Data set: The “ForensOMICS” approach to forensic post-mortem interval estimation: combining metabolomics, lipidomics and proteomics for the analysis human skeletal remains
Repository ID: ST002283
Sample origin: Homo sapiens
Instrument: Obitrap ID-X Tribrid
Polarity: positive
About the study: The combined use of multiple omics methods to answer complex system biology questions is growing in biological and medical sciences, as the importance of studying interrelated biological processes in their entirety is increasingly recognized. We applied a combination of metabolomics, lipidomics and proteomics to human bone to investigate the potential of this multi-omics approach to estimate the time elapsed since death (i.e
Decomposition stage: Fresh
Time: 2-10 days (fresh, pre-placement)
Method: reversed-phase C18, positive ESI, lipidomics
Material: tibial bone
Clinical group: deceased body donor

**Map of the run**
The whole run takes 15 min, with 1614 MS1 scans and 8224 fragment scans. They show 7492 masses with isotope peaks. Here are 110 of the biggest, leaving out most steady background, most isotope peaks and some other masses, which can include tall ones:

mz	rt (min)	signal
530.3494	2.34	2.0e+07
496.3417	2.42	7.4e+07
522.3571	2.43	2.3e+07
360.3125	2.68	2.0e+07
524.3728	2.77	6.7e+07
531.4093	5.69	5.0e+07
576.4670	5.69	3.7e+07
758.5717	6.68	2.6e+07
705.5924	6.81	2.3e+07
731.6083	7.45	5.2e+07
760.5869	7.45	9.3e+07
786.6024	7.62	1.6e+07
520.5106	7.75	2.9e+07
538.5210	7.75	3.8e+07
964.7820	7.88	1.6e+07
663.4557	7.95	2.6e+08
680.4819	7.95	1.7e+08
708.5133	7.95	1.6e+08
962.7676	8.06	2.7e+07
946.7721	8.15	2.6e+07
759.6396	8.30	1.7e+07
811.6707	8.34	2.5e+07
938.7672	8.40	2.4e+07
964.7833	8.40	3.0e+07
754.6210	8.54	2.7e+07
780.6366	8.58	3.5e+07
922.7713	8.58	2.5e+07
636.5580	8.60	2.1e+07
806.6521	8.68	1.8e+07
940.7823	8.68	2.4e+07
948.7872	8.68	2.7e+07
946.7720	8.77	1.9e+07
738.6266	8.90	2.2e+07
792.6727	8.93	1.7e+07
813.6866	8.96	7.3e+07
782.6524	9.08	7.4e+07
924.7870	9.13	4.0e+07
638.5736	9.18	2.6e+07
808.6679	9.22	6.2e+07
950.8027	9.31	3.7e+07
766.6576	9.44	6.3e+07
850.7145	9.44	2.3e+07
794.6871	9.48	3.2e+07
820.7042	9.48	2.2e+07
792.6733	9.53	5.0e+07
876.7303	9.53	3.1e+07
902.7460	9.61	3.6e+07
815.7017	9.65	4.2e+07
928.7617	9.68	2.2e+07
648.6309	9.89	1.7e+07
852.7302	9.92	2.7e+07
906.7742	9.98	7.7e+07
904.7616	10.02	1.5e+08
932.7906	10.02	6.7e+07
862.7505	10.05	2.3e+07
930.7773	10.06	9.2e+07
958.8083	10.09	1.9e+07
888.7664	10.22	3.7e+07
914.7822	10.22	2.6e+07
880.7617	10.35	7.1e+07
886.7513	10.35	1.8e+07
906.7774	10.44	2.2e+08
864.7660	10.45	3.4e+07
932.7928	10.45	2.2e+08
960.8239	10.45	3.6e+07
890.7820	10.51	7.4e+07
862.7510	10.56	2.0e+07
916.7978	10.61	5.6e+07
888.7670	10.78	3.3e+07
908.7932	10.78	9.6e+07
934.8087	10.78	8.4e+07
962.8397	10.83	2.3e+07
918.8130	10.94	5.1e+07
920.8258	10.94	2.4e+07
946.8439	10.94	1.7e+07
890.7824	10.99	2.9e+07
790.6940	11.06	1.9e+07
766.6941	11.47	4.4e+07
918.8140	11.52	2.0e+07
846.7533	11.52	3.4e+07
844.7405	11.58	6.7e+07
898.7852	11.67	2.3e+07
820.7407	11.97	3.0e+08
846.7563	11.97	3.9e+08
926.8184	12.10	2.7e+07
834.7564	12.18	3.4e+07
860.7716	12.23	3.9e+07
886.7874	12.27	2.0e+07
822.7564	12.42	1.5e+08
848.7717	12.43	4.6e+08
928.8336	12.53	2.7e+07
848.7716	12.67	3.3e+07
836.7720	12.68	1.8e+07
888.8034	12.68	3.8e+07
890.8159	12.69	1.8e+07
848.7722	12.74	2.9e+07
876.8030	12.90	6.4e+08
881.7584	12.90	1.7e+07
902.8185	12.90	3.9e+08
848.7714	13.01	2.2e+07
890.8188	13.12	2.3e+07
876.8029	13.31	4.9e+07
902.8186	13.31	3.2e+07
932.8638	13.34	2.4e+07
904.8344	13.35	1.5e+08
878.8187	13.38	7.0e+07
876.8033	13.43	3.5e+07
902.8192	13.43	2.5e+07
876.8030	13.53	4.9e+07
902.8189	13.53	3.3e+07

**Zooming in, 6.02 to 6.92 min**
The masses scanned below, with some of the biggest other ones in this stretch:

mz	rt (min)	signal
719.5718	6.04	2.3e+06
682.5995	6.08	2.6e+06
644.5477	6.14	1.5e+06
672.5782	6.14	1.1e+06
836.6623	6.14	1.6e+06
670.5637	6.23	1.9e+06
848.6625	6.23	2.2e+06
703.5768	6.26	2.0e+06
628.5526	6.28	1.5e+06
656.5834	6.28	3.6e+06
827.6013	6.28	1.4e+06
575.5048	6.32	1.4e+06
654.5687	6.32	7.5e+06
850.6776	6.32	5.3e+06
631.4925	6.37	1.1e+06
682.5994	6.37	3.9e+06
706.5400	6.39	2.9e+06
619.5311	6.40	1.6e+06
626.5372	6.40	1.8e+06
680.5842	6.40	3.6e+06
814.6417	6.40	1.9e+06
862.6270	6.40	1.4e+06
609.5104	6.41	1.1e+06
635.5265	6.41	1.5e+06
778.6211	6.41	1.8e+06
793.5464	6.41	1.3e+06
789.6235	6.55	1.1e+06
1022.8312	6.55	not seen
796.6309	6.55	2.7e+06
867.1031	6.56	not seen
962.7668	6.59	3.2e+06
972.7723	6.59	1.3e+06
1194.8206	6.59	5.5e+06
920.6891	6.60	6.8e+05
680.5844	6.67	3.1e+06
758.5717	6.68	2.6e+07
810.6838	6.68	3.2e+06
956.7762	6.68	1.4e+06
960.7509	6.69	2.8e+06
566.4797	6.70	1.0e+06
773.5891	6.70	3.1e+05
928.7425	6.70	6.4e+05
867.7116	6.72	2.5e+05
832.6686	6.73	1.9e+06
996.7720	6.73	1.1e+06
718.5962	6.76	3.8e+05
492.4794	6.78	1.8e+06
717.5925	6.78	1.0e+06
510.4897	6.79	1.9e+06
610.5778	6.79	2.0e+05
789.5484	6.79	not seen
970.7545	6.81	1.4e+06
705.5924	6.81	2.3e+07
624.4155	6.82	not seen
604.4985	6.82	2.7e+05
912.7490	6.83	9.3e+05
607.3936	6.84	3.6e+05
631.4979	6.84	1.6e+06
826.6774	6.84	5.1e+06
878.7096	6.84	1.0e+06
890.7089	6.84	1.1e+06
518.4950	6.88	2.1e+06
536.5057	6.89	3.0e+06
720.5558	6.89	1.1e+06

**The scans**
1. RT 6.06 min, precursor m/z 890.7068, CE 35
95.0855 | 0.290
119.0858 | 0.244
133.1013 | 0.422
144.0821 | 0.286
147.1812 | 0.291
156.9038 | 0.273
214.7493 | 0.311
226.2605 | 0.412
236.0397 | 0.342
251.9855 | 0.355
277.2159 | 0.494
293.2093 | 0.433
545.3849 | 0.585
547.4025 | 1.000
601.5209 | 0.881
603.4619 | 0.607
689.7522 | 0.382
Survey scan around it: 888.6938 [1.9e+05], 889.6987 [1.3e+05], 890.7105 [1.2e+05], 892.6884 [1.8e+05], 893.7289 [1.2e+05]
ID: Small ions: 119.0858 C9H11+, 95.0855 C7H11+.

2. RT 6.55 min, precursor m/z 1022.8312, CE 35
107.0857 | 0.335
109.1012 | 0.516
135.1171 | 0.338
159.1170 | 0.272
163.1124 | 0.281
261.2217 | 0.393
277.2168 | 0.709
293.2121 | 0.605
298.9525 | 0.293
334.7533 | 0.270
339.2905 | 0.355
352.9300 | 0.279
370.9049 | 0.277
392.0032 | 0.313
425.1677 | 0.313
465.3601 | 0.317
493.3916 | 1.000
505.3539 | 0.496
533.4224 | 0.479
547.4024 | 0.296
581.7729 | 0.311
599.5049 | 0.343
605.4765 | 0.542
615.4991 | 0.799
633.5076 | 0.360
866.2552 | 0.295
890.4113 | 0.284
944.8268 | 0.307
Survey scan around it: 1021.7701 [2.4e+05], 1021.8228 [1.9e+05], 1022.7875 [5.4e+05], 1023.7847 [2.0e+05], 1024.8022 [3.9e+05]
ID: Small ions: 163.1124 C11H15O+, 159.1170 C12H15+, 135.1171 C10H15+, 109.1012 C8H13+, 107.0857 C8H11+.

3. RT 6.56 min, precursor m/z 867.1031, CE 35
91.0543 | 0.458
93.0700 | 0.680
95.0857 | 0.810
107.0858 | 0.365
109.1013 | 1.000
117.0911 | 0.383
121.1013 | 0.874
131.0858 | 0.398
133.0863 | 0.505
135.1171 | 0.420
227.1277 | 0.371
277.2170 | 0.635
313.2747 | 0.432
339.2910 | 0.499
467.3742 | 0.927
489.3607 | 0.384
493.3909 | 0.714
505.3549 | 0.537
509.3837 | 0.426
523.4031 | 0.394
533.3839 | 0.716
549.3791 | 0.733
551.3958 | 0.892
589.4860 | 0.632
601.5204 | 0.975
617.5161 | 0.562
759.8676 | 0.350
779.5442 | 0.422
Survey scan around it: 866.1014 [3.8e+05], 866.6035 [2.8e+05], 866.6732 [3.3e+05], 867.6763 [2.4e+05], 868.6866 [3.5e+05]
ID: Small ions: 135.1171 C10H15+, 131.0858 C10H11+, 121.1013 C9H13+, 117.0911 C6H13O2+, 109.1013 C8H13+, 107.0858 C8H11+, 95.0857 C7H11+, 93.0700 C7H9+, 91.0543 C7H7+. Commonly read as 91.0543 (benzyl or tropylium), though other structures fit.

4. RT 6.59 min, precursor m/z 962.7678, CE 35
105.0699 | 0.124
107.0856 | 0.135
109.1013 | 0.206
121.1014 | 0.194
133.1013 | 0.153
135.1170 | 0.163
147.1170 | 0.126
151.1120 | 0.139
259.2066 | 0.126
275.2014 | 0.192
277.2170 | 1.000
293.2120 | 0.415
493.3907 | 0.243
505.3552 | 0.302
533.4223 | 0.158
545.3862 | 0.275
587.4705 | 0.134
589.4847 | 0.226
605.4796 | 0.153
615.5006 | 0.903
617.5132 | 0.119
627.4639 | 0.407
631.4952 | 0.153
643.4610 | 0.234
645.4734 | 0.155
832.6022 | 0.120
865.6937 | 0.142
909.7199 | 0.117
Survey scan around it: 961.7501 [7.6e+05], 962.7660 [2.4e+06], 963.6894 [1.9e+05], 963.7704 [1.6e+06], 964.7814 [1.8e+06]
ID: Tentative composition C57H104NO10+. Estimated probability 0.53.
Peaks:
- 909.7199: C57H97O8+
- 865.6937: C55H93O7+
- 645.4734: C39H65O7+
- 631.4952: C39H67O6+
- 617.5132: C39H69O5+
- 615.5006: C39H67O5+
- 605.4796: C37H65O6+
- 589.4847: C37H65O5+
- 545.3862: C33H53O6+
- 533.4223: C33H57O5+
- 505.3552: C33H47NO3+•
- 493.3907: C30H53O5+
- 293.2120: C18H29O3+
- 277.2170: C18H29O2+
- 275.2014: C18H27O2+
- 259.2066: C18H27O+
- 151.1120: C10H15O+
- 147.1170: C11H15+
- 135.1170: C10H15+
- 121.1014: C9H13+
- 109.1013: C8H13+
- 107.0856: C8H11+
- 105.0699: C8H9+

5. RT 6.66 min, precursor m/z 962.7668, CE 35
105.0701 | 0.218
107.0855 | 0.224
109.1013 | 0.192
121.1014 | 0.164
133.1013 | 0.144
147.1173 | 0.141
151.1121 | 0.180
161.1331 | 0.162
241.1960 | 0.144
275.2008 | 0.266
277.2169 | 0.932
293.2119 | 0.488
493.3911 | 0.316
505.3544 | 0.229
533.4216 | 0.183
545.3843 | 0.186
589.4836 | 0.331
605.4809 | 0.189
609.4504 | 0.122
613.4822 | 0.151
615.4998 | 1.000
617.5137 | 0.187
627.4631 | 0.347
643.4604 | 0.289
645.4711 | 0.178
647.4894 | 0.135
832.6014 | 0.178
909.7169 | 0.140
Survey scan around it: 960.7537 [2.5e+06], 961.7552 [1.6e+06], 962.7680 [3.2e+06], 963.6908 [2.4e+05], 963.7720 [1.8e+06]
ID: Tentative composition C57H104NO10+. Estimated probability 0.53.
Peaks:
- 909.7169: C57H97O8+
- 647.4894: C39H67O7+
- 645.4711: C39H65O7+
- 617.5137: C39H69O5+
- 615.4998: C39H67O5+
- 613.4822: C39H65O5+
- 589.4836: C37H65O5+
- 545.3843: C33H53O6+
- 533.4216: C33H57O5+
- 505.3544: C30H49O6+
- 293.2119: C18H29O3+
- 277.2169: C18H29O2+
- 275.2008: C18H27O2+
- 241.1960: C18H25+
- 161.1331: C12H17+
- 151.1121: C10H15O+
- 147.1173: C11H15+
- 121.1014: C9H13+
- 109.1013: C8H13+
- 107.0855: C8H11+
- 105.0701: C8H9+

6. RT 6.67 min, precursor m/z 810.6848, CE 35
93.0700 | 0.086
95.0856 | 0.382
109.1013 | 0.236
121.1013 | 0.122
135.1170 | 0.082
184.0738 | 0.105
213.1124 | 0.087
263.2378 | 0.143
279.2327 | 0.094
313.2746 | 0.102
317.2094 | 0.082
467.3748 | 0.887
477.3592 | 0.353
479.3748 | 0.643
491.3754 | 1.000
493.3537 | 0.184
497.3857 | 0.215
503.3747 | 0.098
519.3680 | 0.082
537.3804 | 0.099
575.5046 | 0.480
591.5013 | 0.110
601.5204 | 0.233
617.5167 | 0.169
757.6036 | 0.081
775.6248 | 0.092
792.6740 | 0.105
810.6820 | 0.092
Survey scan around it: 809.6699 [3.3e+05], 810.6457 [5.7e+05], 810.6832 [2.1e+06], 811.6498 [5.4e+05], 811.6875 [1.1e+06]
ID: Tentative composition C48H92NO8+. Estimated probability 0.59.
Peaks:
- 810.6820: C48H92NO8+ precursor
- 792.6740: C48H90NO7+
- 591.5013: C37H67O5+
- 575.5046: C37H67O4+
- 497.3857: C29H53O6+
- 479.3748: C29H51O5+
- 467.3748: C28H51O5+
- 313.2746: C19H37O3+
- 279.2327: C18H31O2+
- 263.2378: C18H31O+
- 213.1124: C11H17O4+
- 135.1170: C10H15+
- 121.1013: C9H13+
- 109.1013: C8H13+
- 95.0856: C7H11+
- 93.0700: C7H9+

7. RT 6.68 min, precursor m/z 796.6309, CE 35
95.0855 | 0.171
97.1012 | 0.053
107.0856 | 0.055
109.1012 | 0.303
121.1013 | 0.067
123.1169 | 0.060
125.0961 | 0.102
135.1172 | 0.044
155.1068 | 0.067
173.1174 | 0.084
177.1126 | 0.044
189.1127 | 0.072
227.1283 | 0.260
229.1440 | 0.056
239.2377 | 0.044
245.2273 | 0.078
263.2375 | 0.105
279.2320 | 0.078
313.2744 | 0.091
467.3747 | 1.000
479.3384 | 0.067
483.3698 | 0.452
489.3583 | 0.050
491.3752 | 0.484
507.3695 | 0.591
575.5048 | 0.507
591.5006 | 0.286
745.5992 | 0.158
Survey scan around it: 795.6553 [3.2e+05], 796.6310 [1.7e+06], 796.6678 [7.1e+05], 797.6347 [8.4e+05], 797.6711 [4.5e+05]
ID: Tentative composition C46H86NO9+.
Peaks:
- 591.5006: C37H67O5+
- 575.5048: C37H67O4+
- 507.3695: C30H51O6+
- 491.3752: C30H51O5+
- 483.3698: C28H51O6+
- 479.3384: C28H47O6+
- 467.3747: C28H51O5+
- 313.2744: C19H37O3+
- 279.2320: C18H31O2+
- 263.2375: C18H31O+
- 245.2273: C18H29+
- 239.2377: C16H31O+
- 229.1440: C12H21O4+
- 227.1283: C12H19O4+
- 189.1127: C9H17O4+
- 173.1174: C9H17O3+
- 155.1068: C9H15O2+
- 135.1172: C10H15+
- 125.0961: C8H13O+
- 123.1169: C9H15+
- 121.1013: C9H13+
- 109.1012: C8H13+
- 107.0856: C8H11+
- 97.1012: C7H13+
- 95.0855: C7H11+

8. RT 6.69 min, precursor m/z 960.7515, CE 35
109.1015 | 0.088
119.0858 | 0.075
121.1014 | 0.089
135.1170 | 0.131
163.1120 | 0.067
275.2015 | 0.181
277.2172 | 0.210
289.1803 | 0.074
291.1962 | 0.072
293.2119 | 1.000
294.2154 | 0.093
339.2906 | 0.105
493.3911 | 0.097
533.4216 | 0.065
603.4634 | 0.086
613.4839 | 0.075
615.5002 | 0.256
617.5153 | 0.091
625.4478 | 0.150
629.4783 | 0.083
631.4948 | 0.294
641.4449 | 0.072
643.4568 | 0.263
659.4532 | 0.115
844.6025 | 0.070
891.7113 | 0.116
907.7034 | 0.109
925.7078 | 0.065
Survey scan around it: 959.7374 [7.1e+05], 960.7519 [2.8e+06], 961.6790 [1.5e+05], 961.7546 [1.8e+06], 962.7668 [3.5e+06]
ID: Small ions: 163.1120 C11H15O+, 135.1170 C10H15+, 121.1014 C9H13+, 119.0858 C9H11+, 109.1015 C8H13+.

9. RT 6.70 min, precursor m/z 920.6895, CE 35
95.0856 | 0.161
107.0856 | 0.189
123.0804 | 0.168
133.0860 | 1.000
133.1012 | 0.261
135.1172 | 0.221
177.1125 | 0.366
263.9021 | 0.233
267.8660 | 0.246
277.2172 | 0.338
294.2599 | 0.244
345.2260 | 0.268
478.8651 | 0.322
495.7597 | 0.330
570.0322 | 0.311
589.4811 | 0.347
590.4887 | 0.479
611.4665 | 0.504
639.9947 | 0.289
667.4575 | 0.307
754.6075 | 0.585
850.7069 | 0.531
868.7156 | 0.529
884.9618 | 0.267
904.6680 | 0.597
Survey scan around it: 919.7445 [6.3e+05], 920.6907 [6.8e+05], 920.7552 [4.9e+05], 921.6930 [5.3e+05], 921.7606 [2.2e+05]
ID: Small ions: 135.1172 C10H15+, 123.0804 C8H11O+, 107.0856 C8H11+, 95.0856 C7H11+.

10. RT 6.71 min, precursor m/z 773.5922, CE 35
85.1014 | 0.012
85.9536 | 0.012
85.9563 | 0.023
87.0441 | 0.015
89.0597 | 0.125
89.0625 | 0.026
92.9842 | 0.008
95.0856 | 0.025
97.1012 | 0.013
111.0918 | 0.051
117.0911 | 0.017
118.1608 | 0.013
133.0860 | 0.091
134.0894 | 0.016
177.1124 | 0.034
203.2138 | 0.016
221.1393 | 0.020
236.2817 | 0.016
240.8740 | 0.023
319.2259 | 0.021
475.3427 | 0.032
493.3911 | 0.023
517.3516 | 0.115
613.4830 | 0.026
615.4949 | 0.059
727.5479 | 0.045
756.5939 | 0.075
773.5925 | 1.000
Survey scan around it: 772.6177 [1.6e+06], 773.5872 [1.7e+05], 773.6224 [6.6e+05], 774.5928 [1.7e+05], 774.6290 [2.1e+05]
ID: Losses from the precursor: C2H6O to 727.5479. Small ions: 117.0911 C6H13O2+, 111.0918 C6H11N2+, 97.1012 C7H13+, 95.0856 C7H11+, 89.0597 C4H9O2+, 87.0441 C4H7O2+, 85.1014 C6H13+. Commonly read as 89.0597 (polyethylene glycol unit), though other structures fit. The spectrum may be mixed.

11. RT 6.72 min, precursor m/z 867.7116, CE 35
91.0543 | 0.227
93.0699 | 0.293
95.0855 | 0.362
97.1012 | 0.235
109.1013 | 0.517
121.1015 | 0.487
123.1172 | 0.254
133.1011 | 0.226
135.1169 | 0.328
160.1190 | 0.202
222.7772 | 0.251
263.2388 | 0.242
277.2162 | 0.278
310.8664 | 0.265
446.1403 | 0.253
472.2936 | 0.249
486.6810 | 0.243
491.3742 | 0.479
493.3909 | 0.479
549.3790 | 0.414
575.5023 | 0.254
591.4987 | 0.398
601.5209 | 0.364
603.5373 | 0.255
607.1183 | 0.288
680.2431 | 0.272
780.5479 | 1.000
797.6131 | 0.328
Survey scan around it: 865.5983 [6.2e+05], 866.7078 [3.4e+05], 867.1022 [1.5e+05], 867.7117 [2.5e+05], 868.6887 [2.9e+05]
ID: Small ions: 135.1169 C10H15+, 123.1172 C9H15+, 121.1015 C9H13+, 109.1013 C8H13+, 97.1012 C7H13+, 95.0855 C7H11+, 93.0699 C7H9+, 91.0543 C7H7+. Commonly read as 91.0543 (benzyl or tropylium), though other structures fit.

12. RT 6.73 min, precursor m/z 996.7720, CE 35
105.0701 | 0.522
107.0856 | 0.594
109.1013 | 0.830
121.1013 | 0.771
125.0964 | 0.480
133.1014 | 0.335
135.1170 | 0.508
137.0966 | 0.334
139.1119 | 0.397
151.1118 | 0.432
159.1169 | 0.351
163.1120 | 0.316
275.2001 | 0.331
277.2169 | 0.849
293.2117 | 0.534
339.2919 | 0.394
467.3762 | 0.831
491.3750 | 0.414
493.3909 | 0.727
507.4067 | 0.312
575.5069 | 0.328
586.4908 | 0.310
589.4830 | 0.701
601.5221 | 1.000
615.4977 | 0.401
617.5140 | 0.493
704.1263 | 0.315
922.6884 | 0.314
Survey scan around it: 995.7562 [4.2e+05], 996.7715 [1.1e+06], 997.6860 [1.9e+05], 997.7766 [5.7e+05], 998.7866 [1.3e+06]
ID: Small ions: 163.1120 C11H15O+, 159.1169 C12H15+, 151.1118 C10H15O+, 139.1119 C9H15O+, 137.0966 C9H13O+, 135.1170 C10H15+, 125.0964 C8H13O+, 121.1013 C9H13+, 109.1013 C8H13+, 107.0856 C8H11+, 105.0701 C8H9+.

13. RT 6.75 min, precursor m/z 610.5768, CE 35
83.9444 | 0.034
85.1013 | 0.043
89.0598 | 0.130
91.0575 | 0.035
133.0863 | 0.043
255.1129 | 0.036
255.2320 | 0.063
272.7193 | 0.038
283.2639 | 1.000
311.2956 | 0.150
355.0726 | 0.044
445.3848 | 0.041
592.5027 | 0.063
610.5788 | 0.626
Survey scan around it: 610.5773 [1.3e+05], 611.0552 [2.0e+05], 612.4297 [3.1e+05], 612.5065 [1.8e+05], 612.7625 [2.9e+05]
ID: Tentative composition C38H76NO4+. Estimated probability 0.82. The spectrum may be mixed.
Possible structures for C38H76NO4 [M]+ (probability):
- bis(2-hexadecanoyloxyethyl)-dimethylazanium, CCCCCCCCCCCCCCCC(=O)OCC[N+](C)(C)CCOC(=O)CCCCCCCCCCCCCCC: 36%
- not listed: 64%
Peaks:
- 610.5788: C38H76NO4+ precursor
- 311.2956: C20H39O2+
- 283.2639: C18H35O2+
- 255.2320: C16H31O2+
- 85.1013: C6H13+

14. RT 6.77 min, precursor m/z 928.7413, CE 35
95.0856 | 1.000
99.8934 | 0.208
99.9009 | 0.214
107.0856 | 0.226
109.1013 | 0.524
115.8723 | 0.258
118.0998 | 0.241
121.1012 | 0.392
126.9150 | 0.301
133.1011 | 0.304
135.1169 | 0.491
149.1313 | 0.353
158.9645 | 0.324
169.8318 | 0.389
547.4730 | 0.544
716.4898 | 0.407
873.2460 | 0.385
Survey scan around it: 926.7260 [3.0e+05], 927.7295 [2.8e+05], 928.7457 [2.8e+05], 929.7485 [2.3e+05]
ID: Tentative composition C60H98NO6+. Estimated probability 0.76.
Possible structures for C60H97NO6 [M+H]+ (probability):
- CCC(C)(COC1CC(NC2CCC(C(=O)CC(CC(C)C(=O)C(O)C(C)C3CCCC(CC4CC=CCC4)C3)C(=O)C3CC3C)CC2)C(C)C(C(C)C2(C3CCC(=O)CC3)CC2)C1)C1CC1: 7%
- not listed: 93%
Peaks:
- 716.4898: C45H66NO6+
- 547.4730: C35H63O4+
- 135.1169: C10H15+
- 121.1012: C9H13+
- 109.1013: C8H13+
- 107.0856: C8H11+
- 95.0856: C7H11+

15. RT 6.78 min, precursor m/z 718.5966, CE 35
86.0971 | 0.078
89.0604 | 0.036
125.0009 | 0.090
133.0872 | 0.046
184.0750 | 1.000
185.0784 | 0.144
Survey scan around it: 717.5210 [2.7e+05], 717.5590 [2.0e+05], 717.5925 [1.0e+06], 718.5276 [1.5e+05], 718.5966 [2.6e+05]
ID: [M+H]+ of SM 35:1;O2, C40H81N2O6P. What was isolated is the M+1 isotope of that ion. Estimated probability 0.93.

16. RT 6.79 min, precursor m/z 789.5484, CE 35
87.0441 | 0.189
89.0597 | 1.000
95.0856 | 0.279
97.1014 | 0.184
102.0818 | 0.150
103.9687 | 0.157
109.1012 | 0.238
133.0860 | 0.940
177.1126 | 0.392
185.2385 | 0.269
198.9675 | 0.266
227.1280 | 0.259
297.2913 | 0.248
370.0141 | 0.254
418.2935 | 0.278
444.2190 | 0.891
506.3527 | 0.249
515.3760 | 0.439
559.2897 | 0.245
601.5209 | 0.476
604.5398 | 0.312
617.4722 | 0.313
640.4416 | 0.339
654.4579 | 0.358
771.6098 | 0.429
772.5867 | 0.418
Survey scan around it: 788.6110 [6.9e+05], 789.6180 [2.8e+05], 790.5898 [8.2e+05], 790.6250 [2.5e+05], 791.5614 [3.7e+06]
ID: Small ions: 109.1012 C8H13+, 97.1014 C7H13+, 95.0856 C7H11+, 89.0597 C4H9O2+, 87.0441 C4H7O2+. Commonly read as 89.0597 (polyethylene glycol unit), though other structures fit.

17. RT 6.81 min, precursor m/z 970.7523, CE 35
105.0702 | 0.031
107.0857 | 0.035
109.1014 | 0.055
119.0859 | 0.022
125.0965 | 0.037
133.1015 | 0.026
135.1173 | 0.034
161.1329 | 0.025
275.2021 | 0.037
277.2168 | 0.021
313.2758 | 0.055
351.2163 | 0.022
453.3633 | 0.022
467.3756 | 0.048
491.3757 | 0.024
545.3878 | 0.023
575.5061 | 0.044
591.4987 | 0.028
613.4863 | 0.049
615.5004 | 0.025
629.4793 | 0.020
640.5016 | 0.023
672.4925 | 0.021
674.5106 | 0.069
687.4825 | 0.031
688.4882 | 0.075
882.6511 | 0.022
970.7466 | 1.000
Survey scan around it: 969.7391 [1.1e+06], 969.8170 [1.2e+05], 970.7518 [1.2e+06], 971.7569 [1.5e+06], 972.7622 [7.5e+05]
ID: Small ions: 161.1329 C12H17+, 135.1173 C10H15+, 125.0965 C8H13O+, 119.0859 C9H11+, 109.1014 C8H13+, 107.0857 C8H11+, 105.0702 C8H9+.

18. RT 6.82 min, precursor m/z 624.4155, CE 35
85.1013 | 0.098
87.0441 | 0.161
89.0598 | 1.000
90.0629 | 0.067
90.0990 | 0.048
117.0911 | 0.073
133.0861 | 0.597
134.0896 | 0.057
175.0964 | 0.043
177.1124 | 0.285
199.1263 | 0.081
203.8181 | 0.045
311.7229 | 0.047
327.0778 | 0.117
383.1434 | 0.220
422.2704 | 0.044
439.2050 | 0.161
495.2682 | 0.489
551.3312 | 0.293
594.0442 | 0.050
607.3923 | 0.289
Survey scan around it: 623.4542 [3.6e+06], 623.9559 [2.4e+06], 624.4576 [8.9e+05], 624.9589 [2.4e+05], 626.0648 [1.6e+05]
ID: Small ions: 117.0911 C6H13O2+, 89.0598 C4H9O2+, 87.0441 C4H7O2+, 85.1013 C6H13+. Commonly read as 89.0598 (polyethylene glycol unit), though other structures fit.

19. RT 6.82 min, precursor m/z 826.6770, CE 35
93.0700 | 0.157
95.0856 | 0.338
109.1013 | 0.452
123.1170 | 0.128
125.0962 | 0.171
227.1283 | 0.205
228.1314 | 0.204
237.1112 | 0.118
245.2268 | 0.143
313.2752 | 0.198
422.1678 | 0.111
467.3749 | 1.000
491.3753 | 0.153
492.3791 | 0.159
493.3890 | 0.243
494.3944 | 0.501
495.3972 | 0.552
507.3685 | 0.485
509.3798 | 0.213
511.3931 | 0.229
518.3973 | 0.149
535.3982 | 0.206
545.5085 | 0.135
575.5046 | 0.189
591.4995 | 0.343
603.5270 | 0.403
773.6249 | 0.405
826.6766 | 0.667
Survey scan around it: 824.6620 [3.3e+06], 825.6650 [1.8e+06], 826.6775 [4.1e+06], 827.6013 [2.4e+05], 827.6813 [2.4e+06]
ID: Small ions: 125.0962 C8H13O+, 123.1170 C9H15+, 109.1013 C8H13+, 95.0856 C7H11+, 93.0700 C7H9+.

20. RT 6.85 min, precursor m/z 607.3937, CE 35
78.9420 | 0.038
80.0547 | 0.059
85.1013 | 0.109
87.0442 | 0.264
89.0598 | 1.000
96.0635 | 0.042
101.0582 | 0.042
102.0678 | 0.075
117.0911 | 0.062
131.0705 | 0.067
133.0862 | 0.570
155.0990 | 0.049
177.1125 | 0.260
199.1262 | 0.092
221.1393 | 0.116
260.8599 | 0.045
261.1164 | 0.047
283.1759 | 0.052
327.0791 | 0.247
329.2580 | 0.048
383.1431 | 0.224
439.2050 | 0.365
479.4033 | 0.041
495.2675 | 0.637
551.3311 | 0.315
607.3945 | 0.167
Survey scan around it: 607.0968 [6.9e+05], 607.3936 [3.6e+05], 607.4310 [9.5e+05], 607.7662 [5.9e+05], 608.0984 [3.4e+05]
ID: Tentative composition C38H56O4P+. The spectrum may be mixed.

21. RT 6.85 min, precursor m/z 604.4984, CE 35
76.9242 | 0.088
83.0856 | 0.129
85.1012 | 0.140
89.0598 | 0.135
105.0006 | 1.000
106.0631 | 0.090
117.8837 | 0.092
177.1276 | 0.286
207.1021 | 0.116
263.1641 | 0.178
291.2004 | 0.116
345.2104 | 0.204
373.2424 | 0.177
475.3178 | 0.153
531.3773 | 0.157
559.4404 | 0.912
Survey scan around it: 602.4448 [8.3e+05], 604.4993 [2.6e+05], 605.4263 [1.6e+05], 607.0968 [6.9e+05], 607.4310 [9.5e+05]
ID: Tentative composition C34H70NO5S+. Estimated probability 0.67.
Possible structures for C34H66O5S [M+NH4]+ (probability):
- CCCCCCCCCCCCCCOC(=O)CCS(=O)CCC(=O)OCCCCCCCCCCCCCC (in silico): 18%
- not listed: 82%
Peaks:
- 559.4404: C32H63O5S+
- 263.1641: C16H23O3+
- 207.1021: C12H15O3+
- 177.1276: C12H17O+
- 105.0006: C3H5O2S+
- 85.1012: C6H13+
- 83.0856: C6H11+

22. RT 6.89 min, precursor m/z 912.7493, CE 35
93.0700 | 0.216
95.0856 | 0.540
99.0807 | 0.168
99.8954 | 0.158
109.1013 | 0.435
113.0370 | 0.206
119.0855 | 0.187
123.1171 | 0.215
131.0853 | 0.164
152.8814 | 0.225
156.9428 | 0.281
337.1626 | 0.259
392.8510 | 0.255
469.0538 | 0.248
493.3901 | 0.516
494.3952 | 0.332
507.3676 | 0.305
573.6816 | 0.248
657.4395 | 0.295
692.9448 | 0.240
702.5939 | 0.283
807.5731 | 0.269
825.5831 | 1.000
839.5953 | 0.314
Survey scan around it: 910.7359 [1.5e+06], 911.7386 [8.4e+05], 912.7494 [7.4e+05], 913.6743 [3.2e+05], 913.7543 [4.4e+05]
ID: Small ions: 131.0853 C10H11+, 123.1171 C9H15+, 119.0855 C9H11+, 109.1013 C8H13+, 99.0807 C6H11O+, 95.0856 C7H11+, 93.0700 C7H9+.

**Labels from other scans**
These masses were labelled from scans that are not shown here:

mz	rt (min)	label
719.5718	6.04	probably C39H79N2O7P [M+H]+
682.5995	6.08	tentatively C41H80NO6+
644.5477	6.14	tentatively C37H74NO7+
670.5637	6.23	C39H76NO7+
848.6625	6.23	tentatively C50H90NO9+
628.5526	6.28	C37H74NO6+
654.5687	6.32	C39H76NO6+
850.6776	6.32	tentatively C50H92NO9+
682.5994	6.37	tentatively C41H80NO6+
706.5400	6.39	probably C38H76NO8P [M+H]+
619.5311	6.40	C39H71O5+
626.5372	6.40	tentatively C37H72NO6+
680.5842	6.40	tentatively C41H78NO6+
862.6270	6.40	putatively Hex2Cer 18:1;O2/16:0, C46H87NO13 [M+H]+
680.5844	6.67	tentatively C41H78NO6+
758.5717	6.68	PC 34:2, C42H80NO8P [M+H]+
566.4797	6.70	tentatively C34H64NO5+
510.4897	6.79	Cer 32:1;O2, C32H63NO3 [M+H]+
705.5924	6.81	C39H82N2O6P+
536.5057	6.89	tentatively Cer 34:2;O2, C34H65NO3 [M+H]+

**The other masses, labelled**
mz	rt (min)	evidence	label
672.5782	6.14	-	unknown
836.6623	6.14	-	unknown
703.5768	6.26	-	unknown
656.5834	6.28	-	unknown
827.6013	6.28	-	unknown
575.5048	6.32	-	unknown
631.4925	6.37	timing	probably [M+Na]+ of the molecule that gives 626.5372 (tentatively C37H68O6)
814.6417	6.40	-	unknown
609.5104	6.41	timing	probably [M+H]+ of the molecule that gives 626.5372 (tentatively C37H68O6)
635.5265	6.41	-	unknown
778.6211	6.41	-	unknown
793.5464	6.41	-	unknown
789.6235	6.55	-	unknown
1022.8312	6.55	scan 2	unknown
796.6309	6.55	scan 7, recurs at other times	tentatively C46H86NO9+ (perhaps background, or a peak's tail)
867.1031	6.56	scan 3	unknown
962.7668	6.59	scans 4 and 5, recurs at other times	tentatively C57H104NO10+ (perhaps background, or a peak's tail)
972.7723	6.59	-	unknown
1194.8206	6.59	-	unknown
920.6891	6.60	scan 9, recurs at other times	unknown (perhaps background, or a peak's tail)
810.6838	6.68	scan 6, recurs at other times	tentatively C48H92NO8+ (perhaps background, or a peak's tail)
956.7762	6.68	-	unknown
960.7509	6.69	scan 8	unknown
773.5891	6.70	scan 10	unknown
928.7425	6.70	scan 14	tentatively C60H98NO6+
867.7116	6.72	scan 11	unknown
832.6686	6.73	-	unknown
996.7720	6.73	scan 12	unknown
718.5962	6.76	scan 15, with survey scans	probably an isotope peak of 717.5925
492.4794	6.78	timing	probably [M+H-H2O]+ of the molecule that gives 510.4897 (Cer 32:1;O2)
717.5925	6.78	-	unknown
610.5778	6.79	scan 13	tentatively C38H76NO4+ (the spectrum may be mixed)
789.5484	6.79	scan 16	unknown
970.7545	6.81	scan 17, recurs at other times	unknown (perhaps background, or a peak's tail)
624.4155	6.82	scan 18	unknown
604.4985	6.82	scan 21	tentatively C34H70NO5S+
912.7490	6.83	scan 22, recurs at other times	unknown (perhaps background, or a peak's tail)
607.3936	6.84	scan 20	tentatively C38H56O4P+ (the spectrum may be mixed)
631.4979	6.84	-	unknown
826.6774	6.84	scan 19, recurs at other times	unknown (perhaps background, or a peak's tail)
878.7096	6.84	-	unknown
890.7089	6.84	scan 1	unknown
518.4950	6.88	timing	probably [M+H-H2O]+ of the molecule that gives 536.5057 (tentatively Cer 34:2;O2)
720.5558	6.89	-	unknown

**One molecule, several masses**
- At 6.40 min, 3 masses probably come from one molecule, C37H68O6: 626.5372 [M+NH4]+, 609.5104 [M+H]+ and 631.4925 [M+Na]+.
- At 6.79 min, 2 masses probably come from one molecule, Cer 32:1;O2 (C32H63NO3): 510.4897 [M+H]+ and 492.4794 [M+H-H2O]+.
- At 6.89 min, 2 masses probably come from one molecule, tentatively Cer 34:2;O2 (C34H65NO3): 536.5057 [M+H]+ and 518.4950 [M+H-H2O]+.